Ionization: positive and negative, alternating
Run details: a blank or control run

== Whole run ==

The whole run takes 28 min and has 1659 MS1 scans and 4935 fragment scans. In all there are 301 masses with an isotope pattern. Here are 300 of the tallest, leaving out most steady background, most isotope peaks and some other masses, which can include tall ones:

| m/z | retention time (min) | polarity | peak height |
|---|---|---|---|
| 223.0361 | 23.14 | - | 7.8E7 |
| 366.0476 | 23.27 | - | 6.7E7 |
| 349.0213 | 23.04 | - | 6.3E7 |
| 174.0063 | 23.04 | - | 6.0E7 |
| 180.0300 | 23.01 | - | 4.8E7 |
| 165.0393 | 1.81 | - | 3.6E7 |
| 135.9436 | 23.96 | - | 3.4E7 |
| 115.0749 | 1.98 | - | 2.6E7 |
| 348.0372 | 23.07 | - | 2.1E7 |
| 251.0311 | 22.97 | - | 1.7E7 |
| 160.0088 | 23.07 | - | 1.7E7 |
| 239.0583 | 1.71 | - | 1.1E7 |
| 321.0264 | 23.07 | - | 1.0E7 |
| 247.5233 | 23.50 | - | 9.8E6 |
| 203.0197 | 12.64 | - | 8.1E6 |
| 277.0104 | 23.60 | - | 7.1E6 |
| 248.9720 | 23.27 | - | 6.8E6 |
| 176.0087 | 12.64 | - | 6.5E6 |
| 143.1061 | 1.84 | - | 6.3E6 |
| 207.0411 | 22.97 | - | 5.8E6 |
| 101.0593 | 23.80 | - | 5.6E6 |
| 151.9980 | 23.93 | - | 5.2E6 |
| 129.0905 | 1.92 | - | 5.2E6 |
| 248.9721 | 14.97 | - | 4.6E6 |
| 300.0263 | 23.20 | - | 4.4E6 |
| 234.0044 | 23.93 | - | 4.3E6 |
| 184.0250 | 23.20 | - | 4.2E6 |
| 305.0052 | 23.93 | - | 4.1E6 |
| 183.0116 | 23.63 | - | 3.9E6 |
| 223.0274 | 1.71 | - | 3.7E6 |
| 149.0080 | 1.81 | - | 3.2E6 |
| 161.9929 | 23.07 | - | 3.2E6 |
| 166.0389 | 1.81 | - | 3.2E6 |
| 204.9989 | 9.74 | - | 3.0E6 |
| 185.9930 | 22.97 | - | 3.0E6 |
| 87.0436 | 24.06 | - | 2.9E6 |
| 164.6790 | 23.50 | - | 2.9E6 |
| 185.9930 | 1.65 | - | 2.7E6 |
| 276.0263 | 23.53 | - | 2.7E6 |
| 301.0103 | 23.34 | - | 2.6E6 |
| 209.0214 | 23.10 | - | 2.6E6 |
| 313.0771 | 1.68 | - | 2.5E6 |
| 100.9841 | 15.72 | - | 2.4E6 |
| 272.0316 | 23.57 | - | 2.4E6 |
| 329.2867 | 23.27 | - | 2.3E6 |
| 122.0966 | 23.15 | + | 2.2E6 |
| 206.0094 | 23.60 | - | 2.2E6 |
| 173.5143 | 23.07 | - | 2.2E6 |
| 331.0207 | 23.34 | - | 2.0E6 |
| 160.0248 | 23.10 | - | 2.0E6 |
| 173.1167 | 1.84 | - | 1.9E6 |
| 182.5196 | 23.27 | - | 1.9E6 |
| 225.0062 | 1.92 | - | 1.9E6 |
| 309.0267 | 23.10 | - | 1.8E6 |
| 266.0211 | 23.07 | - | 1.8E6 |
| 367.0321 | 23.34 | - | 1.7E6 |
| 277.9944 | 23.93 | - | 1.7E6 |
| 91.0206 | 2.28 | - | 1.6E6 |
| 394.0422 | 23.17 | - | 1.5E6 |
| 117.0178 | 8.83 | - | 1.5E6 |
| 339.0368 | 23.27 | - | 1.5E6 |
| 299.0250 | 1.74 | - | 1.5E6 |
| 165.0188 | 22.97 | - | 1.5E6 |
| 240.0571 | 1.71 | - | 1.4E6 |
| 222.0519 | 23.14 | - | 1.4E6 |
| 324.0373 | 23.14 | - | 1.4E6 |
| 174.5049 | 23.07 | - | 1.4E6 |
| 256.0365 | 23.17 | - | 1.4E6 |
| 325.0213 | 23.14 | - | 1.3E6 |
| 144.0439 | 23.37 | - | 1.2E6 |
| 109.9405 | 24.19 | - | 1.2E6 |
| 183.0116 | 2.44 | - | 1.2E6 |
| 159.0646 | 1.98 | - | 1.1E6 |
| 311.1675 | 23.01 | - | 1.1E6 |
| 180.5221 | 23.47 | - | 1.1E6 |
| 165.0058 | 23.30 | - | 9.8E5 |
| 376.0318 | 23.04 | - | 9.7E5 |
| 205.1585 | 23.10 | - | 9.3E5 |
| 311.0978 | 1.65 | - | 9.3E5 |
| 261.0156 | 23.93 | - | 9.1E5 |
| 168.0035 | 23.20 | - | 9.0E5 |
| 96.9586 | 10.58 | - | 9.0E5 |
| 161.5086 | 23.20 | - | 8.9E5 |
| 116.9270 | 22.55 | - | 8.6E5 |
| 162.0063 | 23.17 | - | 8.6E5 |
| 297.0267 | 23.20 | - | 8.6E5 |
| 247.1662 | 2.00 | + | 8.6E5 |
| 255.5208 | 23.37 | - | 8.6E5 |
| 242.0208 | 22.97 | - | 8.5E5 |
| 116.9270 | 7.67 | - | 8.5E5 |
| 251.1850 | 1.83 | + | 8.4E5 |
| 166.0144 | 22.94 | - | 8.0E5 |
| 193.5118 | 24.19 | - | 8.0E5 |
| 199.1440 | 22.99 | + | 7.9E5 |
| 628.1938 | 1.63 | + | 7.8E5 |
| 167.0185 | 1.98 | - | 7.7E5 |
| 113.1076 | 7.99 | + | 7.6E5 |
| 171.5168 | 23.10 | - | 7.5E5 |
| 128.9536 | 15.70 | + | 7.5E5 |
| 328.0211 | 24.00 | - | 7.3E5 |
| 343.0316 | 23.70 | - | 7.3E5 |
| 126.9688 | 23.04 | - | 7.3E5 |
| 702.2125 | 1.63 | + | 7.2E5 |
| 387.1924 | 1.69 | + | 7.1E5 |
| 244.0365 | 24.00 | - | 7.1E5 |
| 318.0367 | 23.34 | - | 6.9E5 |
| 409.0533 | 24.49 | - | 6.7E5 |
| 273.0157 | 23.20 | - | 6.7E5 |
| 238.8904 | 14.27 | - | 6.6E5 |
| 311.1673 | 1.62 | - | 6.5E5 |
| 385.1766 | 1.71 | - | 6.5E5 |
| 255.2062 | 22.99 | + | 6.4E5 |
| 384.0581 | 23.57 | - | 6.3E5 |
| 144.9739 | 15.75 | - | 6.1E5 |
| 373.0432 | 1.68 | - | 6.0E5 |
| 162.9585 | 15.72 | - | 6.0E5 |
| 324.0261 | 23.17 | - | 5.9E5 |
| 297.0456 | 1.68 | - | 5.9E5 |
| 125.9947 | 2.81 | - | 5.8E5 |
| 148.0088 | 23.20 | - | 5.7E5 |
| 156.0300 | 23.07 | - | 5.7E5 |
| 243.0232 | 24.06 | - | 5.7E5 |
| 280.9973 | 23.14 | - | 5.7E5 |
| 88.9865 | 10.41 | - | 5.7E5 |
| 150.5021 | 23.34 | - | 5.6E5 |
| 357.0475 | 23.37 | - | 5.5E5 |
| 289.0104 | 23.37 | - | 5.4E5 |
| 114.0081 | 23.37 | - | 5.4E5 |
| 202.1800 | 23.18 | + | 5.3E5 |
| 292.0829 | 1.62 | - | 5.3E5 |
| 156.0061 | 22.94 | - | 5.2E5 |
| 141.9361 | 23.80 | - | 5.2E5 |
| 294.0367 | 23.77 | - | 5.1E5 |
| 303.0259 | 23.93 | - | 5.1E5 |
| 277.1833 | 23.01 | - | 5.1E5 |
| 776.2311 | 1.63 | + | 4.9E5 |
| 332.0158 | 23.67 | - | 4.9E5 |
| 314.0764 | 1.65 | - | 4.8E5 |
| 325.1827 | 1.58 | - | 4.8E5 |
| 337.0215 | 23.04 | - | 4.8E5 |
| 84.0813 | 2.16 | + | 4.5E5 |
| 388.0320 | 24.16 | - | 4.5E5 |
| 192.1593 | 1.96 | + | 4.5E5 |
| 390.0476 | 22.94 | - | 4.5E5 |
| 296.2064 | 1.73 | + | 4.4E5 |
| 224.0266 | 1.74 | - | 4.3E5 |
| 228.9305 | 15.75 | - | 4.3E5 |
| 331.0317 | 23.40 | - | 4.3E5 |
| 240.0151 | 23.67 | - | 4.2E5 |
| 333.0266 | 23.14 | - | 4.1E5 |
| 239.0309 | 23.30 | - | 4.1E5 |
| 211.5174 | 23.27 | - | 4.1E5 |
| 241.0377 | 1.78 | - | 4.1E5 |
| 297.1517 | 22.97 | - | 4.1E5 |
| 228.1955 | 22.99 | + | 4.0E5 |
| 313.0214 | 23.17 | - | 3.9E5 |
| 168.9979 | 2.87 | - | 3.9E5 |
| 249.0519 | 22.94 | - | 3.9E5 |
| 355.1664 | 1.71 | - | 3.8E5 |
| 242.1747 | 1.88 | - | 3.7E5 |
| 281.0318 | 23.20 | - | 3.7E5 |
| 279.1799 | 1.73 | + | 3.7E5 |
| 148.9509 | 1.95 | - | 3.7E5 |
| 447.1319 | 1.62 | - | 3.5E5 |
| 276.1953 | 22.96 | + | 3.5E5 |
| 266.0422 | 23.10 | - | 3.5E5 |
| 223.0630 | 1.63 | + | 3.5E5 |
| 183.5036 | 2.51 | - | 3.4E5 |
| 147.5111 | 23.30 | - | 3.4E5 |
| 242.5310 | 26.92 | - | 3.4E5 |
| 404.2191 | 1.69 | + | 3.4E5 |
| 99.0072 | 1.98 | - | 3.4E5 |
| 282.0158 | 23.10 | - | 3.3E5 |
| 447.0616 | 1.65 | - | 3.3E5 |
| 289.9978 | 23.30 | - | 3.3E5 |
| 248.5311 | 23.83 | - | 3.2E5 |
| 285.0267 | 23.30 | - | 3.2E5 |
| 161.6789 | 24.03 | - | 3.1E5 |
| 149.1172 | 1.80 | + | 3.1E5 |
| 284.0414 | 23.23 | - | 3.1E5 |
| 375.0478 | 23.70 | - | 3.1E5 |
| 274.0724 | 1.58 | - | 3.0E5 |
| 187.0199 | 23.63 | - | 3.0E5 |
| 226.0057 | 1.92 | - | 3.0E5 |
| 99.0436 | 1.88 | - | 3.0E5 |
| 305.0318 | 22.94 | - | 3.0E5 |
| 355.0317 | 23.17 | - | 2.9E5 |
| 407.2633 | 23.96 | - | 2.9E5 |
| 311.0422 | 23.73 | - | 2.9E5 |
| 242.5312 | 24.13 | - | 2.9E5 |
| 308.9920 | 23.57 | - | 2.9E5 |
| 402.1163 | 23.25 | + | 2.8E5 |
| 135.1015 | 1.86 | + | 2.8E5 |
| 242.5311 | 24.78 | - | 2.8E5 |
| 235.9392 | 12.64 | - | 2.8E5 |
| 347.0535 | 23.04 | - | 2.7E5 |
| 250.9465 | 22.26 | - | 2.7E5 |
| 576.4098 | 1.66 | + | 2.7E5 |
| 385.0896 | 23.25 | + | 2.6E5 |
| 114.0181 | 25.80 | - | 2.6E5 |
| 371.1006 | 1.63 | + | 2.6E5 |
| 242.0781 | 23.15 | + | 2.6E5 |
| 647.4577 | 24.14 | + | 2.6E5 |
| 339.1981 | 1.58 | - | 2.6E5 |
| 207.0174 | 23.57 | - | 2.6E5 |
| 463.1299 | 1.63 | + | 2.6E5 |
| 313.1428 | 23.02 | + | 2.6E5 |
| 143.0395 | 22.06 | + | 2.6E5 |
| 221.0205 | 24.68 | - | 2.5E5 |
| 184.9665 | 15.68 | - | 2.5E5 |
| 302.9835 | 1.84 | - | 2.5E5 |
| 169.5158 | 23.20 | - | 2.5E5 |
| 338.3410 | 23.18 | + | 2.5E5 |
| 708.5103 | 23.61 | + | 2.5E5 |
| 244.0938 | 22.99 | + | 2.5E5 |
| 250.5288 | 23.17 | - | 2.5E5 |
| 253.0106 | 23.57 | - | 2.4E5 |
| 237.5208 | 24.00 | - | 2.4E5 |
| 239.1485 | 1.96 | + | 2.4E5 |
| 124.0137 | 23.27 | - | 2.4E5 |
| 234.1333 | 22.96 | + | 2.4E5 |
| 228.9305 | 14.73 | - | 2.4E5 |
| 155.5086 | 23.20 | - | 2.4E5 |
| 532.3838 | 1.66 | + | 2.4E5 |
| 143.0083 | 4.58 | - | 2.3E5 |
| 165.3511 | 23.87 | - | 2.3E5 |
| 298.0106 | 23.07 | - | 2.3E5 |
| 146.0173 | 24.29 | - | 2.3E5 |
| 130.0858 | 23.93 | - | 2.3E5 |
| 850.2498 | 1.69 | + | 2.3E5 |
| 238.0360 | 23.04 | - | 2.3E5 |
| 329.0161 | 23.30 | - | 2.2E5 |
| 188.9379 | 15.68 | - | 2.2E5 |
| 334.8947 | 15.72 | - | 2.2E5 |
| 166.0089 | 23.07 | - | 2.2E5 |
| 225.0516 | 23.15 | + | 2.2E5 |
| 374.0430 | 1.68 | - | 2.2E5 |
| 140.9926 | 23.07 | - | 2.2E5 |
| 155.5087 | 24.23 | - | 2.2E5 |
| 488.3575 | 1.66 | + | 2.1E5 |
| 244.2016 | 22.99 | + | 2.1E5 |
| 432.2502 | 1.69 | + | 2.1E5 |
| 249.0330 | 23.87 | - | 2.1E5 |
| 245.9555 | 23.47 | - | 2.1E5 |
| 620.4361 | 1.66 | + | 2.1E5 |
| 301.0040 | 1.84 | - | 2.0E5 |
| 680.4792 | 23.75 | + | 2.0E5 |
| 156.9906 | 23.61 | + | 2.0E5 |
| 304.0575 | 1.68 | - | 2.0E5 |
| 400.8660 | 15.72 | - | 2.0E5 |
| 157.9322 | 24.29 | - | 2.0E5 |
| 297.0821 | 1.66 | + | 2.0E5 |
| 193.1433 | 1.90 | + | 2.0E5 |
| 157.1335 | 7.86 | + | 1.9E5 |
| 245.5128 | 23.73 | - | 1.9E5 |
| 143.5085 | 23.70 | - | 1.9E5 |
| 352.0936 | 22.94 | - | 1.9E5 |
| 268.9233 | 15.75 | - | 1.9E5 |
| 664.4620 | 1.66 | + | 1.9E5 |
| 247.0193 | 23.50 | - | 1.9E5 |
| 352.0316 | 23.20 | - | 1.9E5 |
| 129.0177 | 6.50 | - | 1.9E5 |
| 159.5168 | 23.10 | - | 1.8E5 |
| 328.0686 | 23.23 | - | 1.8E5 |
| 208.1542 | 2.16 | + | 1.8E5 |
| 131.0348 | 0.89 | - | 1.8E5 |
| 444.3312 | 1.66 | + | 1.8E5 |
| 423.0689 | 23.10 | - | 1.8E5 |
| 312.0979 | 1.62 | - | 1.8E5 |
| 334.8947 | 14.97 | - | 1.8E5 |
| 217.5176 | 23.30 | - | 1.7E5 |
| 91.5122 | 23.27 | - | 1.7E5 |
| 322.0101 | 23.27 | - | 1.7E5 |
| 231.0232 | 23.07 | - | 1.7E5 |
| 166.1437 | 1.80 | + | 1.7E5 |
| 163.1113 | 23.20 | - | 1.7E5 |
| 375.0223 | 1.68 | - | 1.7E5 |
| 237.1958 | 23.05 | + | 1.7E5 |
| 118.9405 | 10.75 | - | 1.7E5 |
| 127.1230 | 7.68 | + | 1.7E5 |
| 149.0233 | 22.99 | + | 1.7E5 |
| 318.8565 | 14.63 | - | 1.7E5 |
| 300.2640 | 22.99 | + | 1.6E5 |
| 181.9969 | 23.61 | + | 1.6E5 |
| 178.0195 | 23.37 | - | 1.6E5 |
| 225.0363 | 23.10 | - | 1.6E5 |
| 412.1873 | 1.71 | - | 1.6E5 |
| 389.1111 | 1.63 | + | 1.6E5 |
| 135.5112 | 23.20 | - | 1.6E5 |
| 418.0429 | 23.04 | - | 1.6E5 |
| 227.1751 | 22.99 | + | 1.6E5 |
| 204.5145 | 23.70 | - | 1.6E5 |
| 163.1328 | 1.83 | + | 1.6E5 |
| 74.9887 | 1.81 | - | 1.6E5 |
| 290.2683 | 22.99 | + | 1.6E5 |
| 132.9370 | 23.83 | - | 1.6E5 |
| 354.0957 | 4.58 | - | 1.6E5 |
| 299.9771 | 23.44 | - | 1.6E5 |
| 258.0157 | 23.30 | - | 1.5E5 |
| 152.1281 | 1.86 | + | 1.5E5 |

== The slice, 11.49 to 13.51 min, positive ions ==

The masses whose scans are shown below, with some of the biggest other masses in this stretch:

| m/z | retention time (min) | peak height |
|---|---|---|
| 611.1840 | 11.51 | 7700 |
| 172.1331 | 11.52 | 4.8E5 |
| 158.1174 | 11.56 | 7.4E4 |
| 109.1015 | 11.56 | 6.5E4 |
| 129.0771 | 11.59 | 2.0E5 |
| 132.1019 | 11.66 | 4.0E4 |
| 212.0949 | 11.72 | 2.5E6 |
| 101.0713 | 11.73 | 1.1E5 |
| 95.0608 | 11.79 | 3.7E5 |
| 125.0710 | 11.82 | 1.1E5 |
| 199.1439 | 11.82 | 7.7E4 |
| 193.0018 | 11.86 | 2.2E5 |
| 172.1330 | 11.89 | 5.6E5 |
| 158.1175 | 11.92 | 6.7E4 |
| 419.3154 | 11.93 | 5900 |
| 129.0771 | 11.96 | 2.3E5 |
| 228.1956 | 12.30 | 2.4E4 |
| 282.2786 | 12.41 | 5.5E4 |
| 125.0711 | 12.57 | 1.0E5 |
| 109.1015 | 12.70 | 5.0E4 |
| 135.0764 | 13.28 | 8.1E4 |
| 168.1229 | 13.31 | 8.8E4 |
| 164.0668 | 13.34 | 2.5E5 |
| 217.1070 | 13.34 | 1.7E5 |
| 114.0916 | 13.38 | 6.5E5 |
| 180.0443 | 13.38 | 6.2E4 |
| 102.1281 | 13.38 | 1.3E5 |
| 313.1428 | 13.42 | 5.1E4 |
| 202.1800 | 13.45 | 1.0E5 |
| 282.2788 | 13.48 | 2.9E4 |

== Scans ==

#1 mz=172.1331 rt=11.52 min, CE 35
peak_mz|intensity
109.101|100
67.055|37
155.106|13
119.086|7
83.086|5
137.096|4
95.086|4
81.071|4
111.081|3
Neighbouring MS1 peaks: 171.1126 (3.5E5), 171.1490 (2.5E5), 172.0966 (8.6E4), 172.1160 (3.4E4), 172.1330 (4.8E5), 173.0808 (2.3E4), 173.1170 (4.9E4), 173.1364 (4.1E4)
Ion formula C9H18NO2+; adduct and structure open. Confidence 1.00.
Annotated peaks:
67.055 C5H7+
83.086 C6H11+ (C3H7NO2 lost)
95.086 C7H11+ (C2H7NO2 lost)
109.101 C8H13+ (CH5NO2 lost)
119.086 C9H11+ (2 H2O + NH3 lost)
137.096 C9H13O+ (H2O + NH3 lost)
155.106 C9H15O2+ (NH3 lost)

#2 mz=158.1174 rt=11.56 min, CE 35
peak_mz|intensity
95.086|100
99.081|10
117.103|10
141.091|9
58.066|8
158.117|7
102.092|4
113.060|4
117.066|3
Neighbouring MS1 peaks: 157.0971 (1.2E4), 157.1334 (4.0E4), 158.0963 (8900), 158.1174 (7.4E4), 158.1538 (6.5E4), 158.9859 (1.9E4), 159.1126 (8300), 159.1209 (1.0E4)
Ion formula C8H16NO2+; adduct and structure open. Confidence 1.00.
Annotated peaks:
95.086 C7H11+ (CH5NO2 lost)
99.081 C6H11O+ (C2H5NO lost)
141.091 C8H13O2+ (NH3 lost)
158.117 precursor
Structure candidates for C8H15NO2 [M+H]+, most likely first:
tranexamic acid, NCC1CCC(C(=O)O)CC1, p=0.25
not listed, p=0.75

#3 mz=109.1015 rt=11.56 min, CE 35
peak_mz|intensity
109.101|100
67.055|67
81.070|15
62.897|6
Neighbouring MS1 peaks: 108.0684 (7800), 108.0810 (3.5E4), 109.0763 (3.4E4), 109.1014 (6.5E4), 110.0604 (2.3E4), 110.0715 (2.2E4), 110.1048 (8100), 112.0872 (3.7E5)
Ion formula C8H13+; adduct and structure open. Confidence 0.92.
Annotated peaks:
67.055 C5H7+ (C3H6 lost)
81.070 C6H9+ (C2H4 lost)
109.101 precursor

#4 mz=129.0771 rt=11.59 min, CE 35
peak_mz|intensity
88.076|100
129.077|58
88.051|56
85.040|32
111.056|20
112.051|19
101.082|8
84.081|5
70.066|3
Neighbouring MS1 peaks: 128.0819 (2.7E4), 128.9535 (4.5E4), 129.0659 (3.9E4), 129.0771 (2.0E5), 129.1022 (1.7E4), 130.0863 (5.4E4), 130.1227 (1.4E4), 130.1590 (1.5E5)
Ion formula C4H9N4O+; adduct and structure open. Confidence 0.96.
Annotated peaks:
85.040 C3H5N2O+ (CH4N2 lost)
112.051 C4H6N3O+ (NH3 lost)
129.077 precursor

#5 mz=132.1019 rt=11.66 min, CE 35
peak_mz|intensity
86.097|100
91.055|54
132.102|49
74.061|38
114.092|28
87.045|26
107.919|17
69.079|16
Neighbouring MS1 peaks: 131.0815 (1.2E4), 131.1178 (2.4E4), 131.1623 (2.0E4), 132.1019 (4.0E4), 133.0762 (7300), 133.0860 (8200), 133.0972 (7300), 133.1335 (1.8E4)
Ion formula C6H14NO2+; adduct and structure open. Confidence 0.97.
Annotated peaks:
74.061 C3H8NO+ (C3H6O lost)
86.097 C5H12N+ (CH2O2 lost)
87.045 C4H7O2+ (C2H7N lost)
114.092 C6H12NO+ (H2O lost)
132.102 precursor

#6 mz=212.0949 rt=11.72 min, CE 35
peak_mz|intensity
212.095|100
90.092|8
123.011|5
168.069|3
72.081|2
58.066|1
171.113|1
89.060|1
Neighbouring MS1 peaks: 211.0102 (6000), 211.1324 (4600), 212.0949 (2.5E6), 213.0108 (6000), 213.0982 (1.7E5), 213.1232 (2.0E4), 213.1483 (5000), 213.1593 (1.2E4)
Ion formula C7H18NO4S+; adduct and structure open. Confidence 1.00.
Annotated peaks:
58.066 C3H8N+
72.081 C4H10N+
89.060 C4H9O2+
90.092 C4H12NO+
123.011 C3H7O3S+ (C4H11NO lost)
168.069 C5H14NO3S+ (C2H4O lost)
212.095 precursor

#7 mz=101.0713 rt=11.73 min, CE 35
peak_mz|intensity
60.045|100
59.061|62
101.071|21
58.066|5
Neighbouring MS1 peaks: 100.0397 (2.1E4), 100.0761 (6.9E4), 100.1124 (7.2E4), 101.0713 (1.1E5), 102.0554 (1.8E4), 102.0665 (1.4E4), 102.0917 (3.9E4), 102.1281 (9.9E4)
Ion formula C4H9N2O+; adduct and structure open. Confidence 1.00.
Annotated peaks:
58.066 C3H8N+ (HNCO lost)
59.061 C2H7N2+ (C2H2O lost)
60.045 C2H6NO+ (C2H3N lost)
101.071 precursor

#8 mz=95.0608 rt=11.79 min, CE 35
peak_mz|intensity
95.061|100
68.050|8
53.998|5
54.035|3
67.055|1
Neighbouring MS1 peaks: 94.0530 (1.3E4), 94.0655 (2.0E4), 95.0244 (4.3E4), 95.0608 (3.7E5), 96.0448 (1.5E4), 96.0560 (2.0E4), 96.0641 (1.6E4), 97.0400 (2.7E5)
Ion formula C5H7N2+; adduct and structure open. Confidence 1.00.
Annotated peaks:
54.035 C3H4N+ (C2H3N lost)
68.050 C4H6N+ (HCN lost)
95.061 precursor

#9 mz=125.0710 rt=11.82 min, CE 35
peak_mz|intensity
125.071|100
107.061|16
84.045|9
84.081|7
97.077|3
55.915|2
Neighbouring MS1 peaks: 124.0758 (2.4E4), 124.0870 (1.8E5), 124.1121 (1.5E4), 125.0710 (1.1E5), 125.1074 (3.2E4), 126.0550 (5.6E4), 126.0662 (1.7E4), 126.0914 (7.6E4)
Ion formula C6H9N2O+; adduct and structure open. Confidence 1.00.
Annotated peaks:
84.045 C4H6NO+ (C2H3N lost)
97.077 C5H9N2+ (CO lost)
107.061 C6H7N2+ (H2O lost)
125.071 precursor

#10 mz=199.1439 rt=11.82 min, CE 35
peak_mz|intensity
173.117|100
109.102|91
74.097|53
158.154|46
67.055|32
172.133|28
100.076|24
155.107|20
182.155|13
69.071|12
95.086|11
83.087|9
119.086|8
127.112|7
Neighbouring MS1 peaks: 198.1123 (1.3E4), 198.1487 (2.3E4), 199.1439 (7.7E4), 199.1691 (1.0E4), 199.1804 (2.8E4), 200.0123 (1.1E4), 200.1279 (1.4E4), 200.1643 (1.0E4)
Ion formula C10H19N2O2+; adduct and structure open. Confidence 0.96.
Annotated peaks:
67.055 C5H7+
69.071 C5H9+
74.097 C4H12N+
83.087 C6H11+
95.086 C7H11+
100.076 C5H10NO+ (C5H9NO lost)
109.102 C8H13+ (C2H6N2O2 lost)
119.086 C9H11+
127.112 C8H15O+ (C2H4N2O lost)
155.107 C9H15O2+ (CH4N2 lost)
172.133 C9H18NO2+ (HCN lost)

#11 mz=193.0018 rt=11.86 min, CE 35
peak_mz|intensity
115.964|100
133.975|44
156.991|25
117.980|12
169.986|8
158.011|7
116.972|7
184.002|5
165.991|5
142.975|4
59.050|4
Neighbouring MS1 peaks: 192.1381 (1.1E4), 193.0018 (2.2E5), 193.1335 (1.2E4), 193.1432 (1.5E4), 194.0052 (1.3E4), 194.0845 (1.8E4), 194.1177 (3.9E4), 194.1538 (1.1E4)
Reads as inorganic or metal-containing ion. Confidence 0.80.

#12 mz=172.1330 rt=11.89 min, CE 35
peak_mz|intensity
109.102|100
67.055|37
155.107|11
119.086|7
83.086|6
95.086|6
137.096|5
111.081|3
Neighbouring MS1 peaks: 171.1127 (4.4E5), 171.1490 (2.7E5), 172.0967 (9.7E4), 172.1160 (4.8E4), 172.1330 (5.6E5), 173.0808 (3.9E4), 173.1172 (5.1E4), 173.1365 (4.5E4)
Ion formula C9H18NO2+; adduct and structure open. Confidence 1.00.
Annotated peaks:
67.055 C5H7+
83.086 C6H11+ (C3H7NO2 lost)
95.086 C7H11+ (C2H7NO2 lost)
109.102 C8H13+ (CH5NO2 lost)
119.086 C9H11+ (2 H2O + NH3 lost)
137.096 C9H13O+ (H2O + NH3 lost)
155.107 C9H15O2+ (NH3 lost)

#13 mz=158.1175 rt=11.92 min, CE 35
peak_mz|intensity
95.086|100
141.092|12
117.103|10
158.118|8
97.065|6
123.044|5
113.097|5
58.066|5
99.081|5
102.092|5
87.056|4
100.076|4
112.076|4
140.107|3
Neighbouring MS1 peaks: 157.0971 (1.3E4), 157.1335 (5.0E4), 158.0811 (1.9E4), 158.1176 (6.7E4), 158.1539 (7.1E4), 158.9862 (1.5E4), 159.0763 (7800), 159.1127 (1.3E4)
Ion formula C8H16NO2+; adduct and structure open. Confidence 1.00.
Annotated peaks:
95.086 C7H11+ (CH5NO2 lost)
97.065 C6H9O+ (C2H7NO lost)
99.081 C6H11O+ (C2H5NO lost)
113.097 C7H13O+ (CH3NO lost)
141.092 C8H13O2+ (NH3 lost)
158.118 precursor
Structure candidates for C8H15NO2 [M+H]+, most likely first:
tranexamic acid, NCC1CCC(C(=O)O)CC1, p=0.25
not listed, p=0.75

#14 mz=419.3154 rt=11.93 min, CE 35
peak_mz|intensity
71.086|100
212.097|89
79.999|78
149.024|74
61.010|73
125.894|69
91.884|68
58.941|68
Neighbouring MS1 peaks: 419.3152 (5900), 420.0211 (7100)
Ion formula probably C26H43O4+. Much of the strong signal is not assigned to this ion. The spectrum may be mixed.

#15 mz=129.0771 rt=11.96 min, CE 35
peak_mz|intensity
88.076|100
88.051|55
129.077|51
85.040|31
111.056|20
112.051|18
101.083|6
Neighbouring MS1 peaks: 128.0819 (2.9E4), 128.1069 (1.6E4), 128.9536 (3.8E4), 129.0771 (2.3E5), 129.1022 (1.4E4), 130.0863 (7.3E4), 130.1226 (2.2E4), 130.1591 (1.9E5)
Ion formula C4H9N4O+; adduct and structure open. Confidence 0.96.
Annotated peaks:
85.040 C3H5N2O+ (CH4N2 lost)
112.051 C4H6N3O+ (NH3 lost)
129.077 precursor

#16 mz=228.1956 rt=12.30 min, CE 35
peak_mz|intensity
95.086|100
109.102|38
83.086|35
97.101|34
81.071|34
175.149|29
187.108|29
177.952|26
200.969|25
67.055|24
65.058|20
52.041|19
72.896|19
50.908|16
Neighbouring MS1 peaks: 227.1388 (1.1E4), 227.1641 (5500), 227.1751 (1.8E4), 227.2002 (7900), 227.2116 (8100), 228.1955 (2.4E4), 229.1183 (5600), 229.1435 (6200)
Ion formula probably C13H26NO2+. Confidence 0.82.
Annotated peaks:
67.055 C5H7+
81.071 C6H9+
83.086 C6H11+
95.086 C7H11+
97.101 C7H13+
109.102 C8H13+
175.149 C13H19+ (2 H2O + NH3 lost)

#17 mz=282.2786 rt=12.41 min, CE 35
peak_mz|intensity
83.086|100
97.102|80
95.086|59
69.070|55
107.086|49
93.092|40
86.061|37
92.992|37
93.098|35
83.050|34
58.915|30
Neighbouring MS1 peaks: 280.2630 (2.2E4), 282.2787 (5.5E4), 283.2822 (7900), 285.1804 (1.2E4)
Ion formula C18H36NO+; adduct and structure open. Confidence 0.95.
Annotated peaks:
69.070 C5H9+
83.050 C5H7O+
83.086 C6H11+
86.061 C4H8NO+
95.086 C7H11+
97.102 C7H13+
107.086 C8H11+

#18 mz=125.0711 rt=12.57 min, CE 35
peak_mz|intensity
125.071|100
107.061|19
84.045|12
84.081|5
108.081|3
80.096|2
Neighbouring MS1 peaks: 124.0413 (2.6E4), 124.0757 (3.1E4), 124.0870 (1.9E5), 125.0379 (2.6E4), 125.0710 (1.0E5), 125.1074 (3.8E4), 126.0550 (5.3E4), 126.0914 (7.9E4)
Ion formula probably C6H9N2O+. Confidence 0.88.
Annotated peaks:
84.045 C4H6NO+ (C2H3N lost)
107.061 C6H7N2+ (H2O lost)
125.071 precursor

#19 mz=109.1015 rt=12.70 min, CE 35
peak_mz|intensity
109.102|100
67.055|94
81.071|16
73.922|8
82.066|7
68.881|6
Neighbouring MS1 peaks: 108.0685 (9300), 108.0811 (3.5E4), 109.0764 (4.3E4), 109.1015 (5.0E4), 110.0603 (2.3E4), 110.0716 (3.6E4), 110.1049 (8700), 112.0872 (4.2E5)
Ion formula probably C8H13+. May be an in-source fragment. Confidence 0.79.
Annotated peaks:
67.055 C5H7+ (C3H6 lost)
81.071 C6H9+ (C2H4 lost)
109.102 precursor

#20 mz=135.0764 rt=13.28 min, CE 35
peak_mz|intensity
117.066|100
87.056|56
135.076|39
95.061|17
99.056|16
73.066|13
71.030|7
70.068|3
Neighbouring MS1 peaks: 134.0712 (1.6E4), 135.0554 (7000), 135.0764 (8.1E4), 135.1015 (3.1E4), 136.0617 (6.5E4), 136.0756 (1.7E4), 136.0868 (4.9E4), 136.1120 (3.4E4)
C4H11N2O3+; most likely C4H10N2O3 as [M+H]+. No structure assigned. Confidence 0.71.
Annotated peaks:
87.056 C3H7N2O+ (CH4O2 lost)
99.056 C4H7N2O+ (2 H2O lost)
117.066 C4H9N2O2+ (H2O lost)
135.076 precursor

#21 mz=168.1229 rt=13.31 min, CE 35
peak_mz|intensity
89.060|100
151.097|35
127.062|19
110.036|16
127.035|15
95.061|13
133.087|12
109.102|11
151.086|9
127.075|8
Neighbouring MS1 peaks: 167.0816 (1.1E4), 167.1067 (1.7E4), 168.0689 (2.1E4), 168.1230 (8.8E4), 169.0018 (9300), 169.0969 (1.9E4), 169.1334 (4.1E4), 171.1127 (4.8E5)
[M+NH4]+ of C6H14O4; a weak lead is Triethylene glycol, OCCOCCOCCO or something close to it. Confidence 0.52.
Annotated peaks:
89.060 C4H9O2+
133.087 C6H13O3+ (H2O + NH3 lost)
151.097 C6H15O4+ (NH3 lost)
Structure candidates for C6H14O4 [M+NH4]+, most likely first:
Triethylene glycol, OCCOCCOCCO, p=0.46
not listed, p=0.54

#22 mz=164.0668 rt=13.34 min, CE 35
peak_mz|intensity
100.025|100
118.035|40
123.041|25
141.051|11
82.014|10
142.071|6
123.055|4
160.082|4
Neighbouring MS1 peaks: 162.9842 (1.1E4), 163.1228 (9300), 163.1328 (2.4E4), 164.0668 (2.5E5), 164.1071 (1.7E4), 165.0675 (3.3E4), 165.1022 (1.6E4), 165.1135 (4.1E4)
Reads as magnesium adduct ion (MgC6H10N3O+). Confidence 0.56.

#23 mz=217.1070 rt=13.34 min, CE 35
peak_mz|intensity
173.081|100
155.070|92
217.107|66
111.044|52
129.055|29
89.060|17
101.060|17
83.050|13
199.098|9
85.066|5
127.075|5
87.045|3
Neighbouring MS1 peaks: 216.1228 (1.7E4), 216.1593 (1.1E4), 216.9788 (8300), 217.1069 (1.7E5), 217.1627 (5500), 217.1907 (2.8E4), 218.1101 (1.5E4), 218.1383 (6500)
[M+H]+ of C10H16O5; best candidate, uncertain: Lactone G (AA-DEG), O=C1CCCCC(=O)OCCOCCO1. Confidence 0.62.
Annotated peaks:
83.050 C5H7O+
85.066 C5H9O+
89.060 C4H9O2+
101.060 C5H9O2+
111.044 C6H7O2+
127.075 C7H11O2+ (C3H6O3 lost)
129.055 C6H9O3+ (C4H8O2 lost)
155.070 C8H11O3+ (C2H6O2 lost)
173.081 C8H13O4+ (C2H4O lost)
199.098 C10H15O4+ (H2O lost)
217.107 precursor
Structure candidates for C10H16O5 [M+H]+, most likely first:
Lactone G (AA-DEG), O=C1CCCCC(=O)OCCOCCO1, p=0.62
not listed, p=0.38

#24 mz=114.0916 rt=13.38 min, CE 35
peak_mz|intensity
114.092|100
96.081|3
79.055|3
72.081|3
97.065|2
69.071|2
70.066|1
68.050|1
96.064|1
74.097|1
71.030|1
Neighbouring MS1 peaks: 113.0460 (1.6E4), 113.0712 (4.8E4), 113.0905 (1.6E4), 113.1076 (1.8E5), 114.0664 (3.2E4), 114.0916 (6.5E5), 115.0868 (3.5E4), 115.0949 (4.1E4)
[M+H]+ of C6H11NO; best candidate, uncertain: Caprolactam, OC1=NCCCCC1. Confidence 0.69.
Annotated peaks:
68.050 C4H6N+ (C2H6O lost)
69.071 C5H9+ (CH3NO lost)
70.066 C4H8N+ (C2H4O lost)
72.081 C4H10N+ (C2H2O lost)
79.055 C6H7+ (H2O + NH3 lost)
96.081 C6H10N+ (H2O lost)
97.065 C6H9O+ (NH3 lost)
114.092 precursor
Structure candidates for C6H11NO [M+H]+, most likely first:
Caprolactam, OC1=NCCCCC1, p=0.69
not listed, p=0.31

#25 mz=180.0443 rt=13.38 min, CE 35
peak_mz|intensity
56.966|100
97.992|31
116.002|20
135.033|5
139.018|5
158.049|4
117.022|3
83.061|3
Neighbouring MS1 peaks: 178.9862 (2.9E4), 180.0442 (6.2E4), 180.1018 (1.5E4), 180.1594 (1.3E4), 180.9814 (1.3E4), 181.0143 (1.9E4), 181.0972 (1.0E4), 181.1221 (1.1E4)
Reads as calcium adduct ion (CaC6H10N3O+). Confidence 0.90.

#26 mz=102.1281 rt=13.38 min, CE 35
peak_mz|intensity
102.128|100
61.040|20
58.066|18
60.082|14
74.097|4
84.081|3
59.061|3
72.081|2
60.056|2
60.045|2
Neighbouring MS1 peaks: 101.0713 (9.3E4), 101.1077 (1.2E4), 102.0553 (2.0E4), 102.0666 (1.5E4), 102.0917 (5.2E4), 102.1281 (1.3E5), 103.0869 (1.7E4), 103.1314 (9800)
Ion formula C6H16N+; adduct and structure open. Confidence 0.92.
Annotated peaks:
58.066 C3H8N+ (C3H8 lost)
60.082 C3H10N+ (C3H6 lost)
72.081 C4H10N+ (C2H6 lost)
74.097 C4H12N+ (C2H4 lost)
102.128 precursor

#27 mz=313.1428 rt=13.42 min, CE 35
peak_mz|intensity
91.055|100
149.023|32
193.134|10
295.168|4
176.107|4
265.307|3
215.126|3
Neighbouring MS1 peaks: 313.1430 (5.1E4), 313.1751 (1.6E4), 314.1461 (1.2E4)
Likely Benzyl butyl phthalate, CCCCOC(=O)c1ccccc1C(=O)OCc1ccccc1 or a close isomer (C19H20O4, [M+H]+). Confidence 0.86.
Annotated peaks:
91.055 C7H7+
149.023 C8H5O3+

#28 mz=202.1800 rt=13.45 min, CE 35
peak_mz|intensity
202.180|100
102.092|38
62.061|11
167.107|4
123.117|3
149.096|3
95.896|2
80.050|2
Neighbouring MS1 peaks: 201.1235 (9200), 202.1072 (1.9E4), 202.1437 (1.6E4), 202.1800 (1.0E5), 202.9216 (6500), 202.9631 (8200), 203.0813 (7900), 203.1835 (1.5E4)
[M+H]+ of C11H23NO2; a weak lead is 4-Hydroxy-1-(2-hydroxyethyl)-2,2,6,6-tetramethylpiperidine, CC1(C)CC(O)CC(C)(C)N1CCO or something close to it. Confidence 0.52.
Annotated peaks:
62.061 C2H8NO+
80.050 C5H6N+
102.092 C5H12NO+
123.117 C9H15+
202.180 precursor
Structure candidates for C11H23NO2 [M+H]+, most likely first:
4-Hydroxy-1-(2-hydroxyethyl)-2,2,6,6-tetramethylpiperidine, CC1(C)CC(O)CC(C)(C)N1CCO, p=0.38
1-(2-hydroxyethyl)-2,2,5,6-tetramethylpiperidin-4-ol, CC1C(O)CC(C)(C)N(CCO)C1C, p=0.04
1-(2-hydroxyethyl)-2,2,5,5-tetramethylpiperidin-4-ol, CC1(C)CN(CCO)C(C)(C)CC1O, p=0.04
not listed, p=0.54

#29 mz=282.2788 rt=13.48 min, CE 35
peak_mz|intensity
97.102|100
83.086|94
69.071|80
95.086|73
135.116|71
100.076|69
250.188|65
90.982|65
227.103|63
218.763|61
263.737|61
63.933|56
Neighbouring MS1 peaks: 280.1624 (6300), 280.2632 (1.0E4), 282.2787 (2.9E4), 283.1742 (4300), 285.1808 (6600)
Ion formula probably C18H36NO+. Confidence 0.69.
Annotated peaks:
69.071 C5H9+
83.086 C6H11+
95.086 C7H11+
97.102 C7H13+
100.076 C5H10NO+
135.116 C10H15+

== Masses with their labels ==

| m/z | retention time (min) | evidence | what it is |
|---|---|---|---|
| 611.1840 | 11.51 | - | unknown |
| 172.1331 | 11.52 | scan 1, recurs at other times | C9H18NO2+ (perhaps background, or a peak's tail) |
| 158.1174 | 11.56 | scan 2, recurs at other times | C8H16NO2+ (perhaps background, or a peak's tail) |
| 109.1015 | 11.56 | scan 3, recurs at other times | C8H13+ (perhaps background, or a peak's tail) |
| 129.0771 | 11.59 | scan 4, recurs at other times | C4H9N4O+ (perhaps background, or a peak's tail) |
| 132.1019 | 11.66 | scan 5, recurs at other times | C6H14NO2+ (perhaps background, or a peak's tail) |
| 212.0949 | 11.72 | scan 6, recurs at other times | C7H18NO4S+ (perhaps background, or a peak's tail) |
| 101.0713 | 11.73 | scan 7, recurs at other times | C4H9N2O+ (perhaps background, or a peak's tail) |
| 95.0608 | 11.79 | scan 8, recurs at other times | C5H7N2+ (perhaps background, or a peak's tail) |
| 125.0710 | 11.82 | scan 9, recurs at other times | C6H9N2O+ (perhaps background, or a peak's tail) |
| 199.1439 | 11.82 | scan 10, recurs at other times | C10H19N2O2+ (perhaps background, or a peak's tail) |
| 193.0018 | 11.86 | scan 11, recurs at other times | probably an inorganic or metal-containing ion (perhaps background, or a peak's tail) |
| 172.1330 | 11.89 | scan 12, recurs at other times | C9H18NO2+ (perhaps background, or a peak's tail) |
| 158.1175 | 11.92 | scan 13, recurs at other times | C8H16NO2+ (perhaps background, or a peak's tail) |
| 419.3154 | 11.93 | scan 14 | tentatively C26H43O4+ (the spectrum may be mixed) |
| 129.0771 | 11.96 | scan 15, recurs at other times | C4H9N4O+ (perhaps background, or a peak's tail) |
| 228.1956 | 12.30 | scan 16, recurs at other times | tentatively C13H26NO2+ (perhaps background, or a peak's tail) |
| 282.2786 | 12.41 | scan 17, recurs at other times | C18H36NO+ (perhaps background, or a peak's tail) |
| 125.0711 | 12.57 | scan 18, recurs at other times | tentatively C6H9N2O+ (perhaps background, or a peak's tail) |
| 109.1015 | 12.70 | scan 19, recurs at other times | tentatively C8H13+ (perhaps background, or a peak's tail) |
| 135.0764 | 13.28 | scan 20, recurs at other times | probably C4H10N2O3 [M+H]+ (perhaps background, or a peak's tail) |
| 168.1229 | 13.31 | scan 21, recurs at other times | tentatively Triethylene glycol or an isomer, C6H14O4 [M+NH4]+, usually a lab contaminant (perhaps background, or a peak's tail) |
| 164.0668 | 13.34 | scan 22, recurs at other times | probably a magnesium adduct ion (perhaps background, or a peak's tail) |
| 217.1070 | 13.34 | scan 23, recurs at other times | tentatively Lactone G (AA-DEG), C10H16O5 [M+H]+, usually a lab contaminant (perhaps background, or a peak's tail) |
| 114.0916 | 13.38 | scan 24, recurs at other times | tentatively Caprolactam, C6H11NO [M+H]+, usually a lab contaminant (perhaps background, or a peak's tail) |
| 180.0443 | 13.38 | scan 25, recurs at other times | probably a calcium adduct ion (perhaps background, or a peak's tail) |
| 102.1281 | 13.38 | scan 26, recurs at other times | C6H16N+ (perhaps background, or a peak's tail) |
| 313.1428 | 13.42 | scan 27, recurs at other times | likely Benzyl butyl phthalate or an isomer, C19H20O4 [M+H]+, usually a lab contaminant (perhaps background, or a peak's tail) |
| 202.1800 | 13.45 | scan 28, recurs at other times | tentatively 4-Hydroxy-1-(2-hydroxyethyl)-2,2,6,6-tetramethylpiperidine or an isomer, C11H23NO2 [M+H]+, usually a lab contaminant (perhaps background, or a peak's tail) |
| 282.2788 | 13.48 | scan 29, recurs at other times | tentatively C18H36NO+ (perhaps background, or a peak's tail) |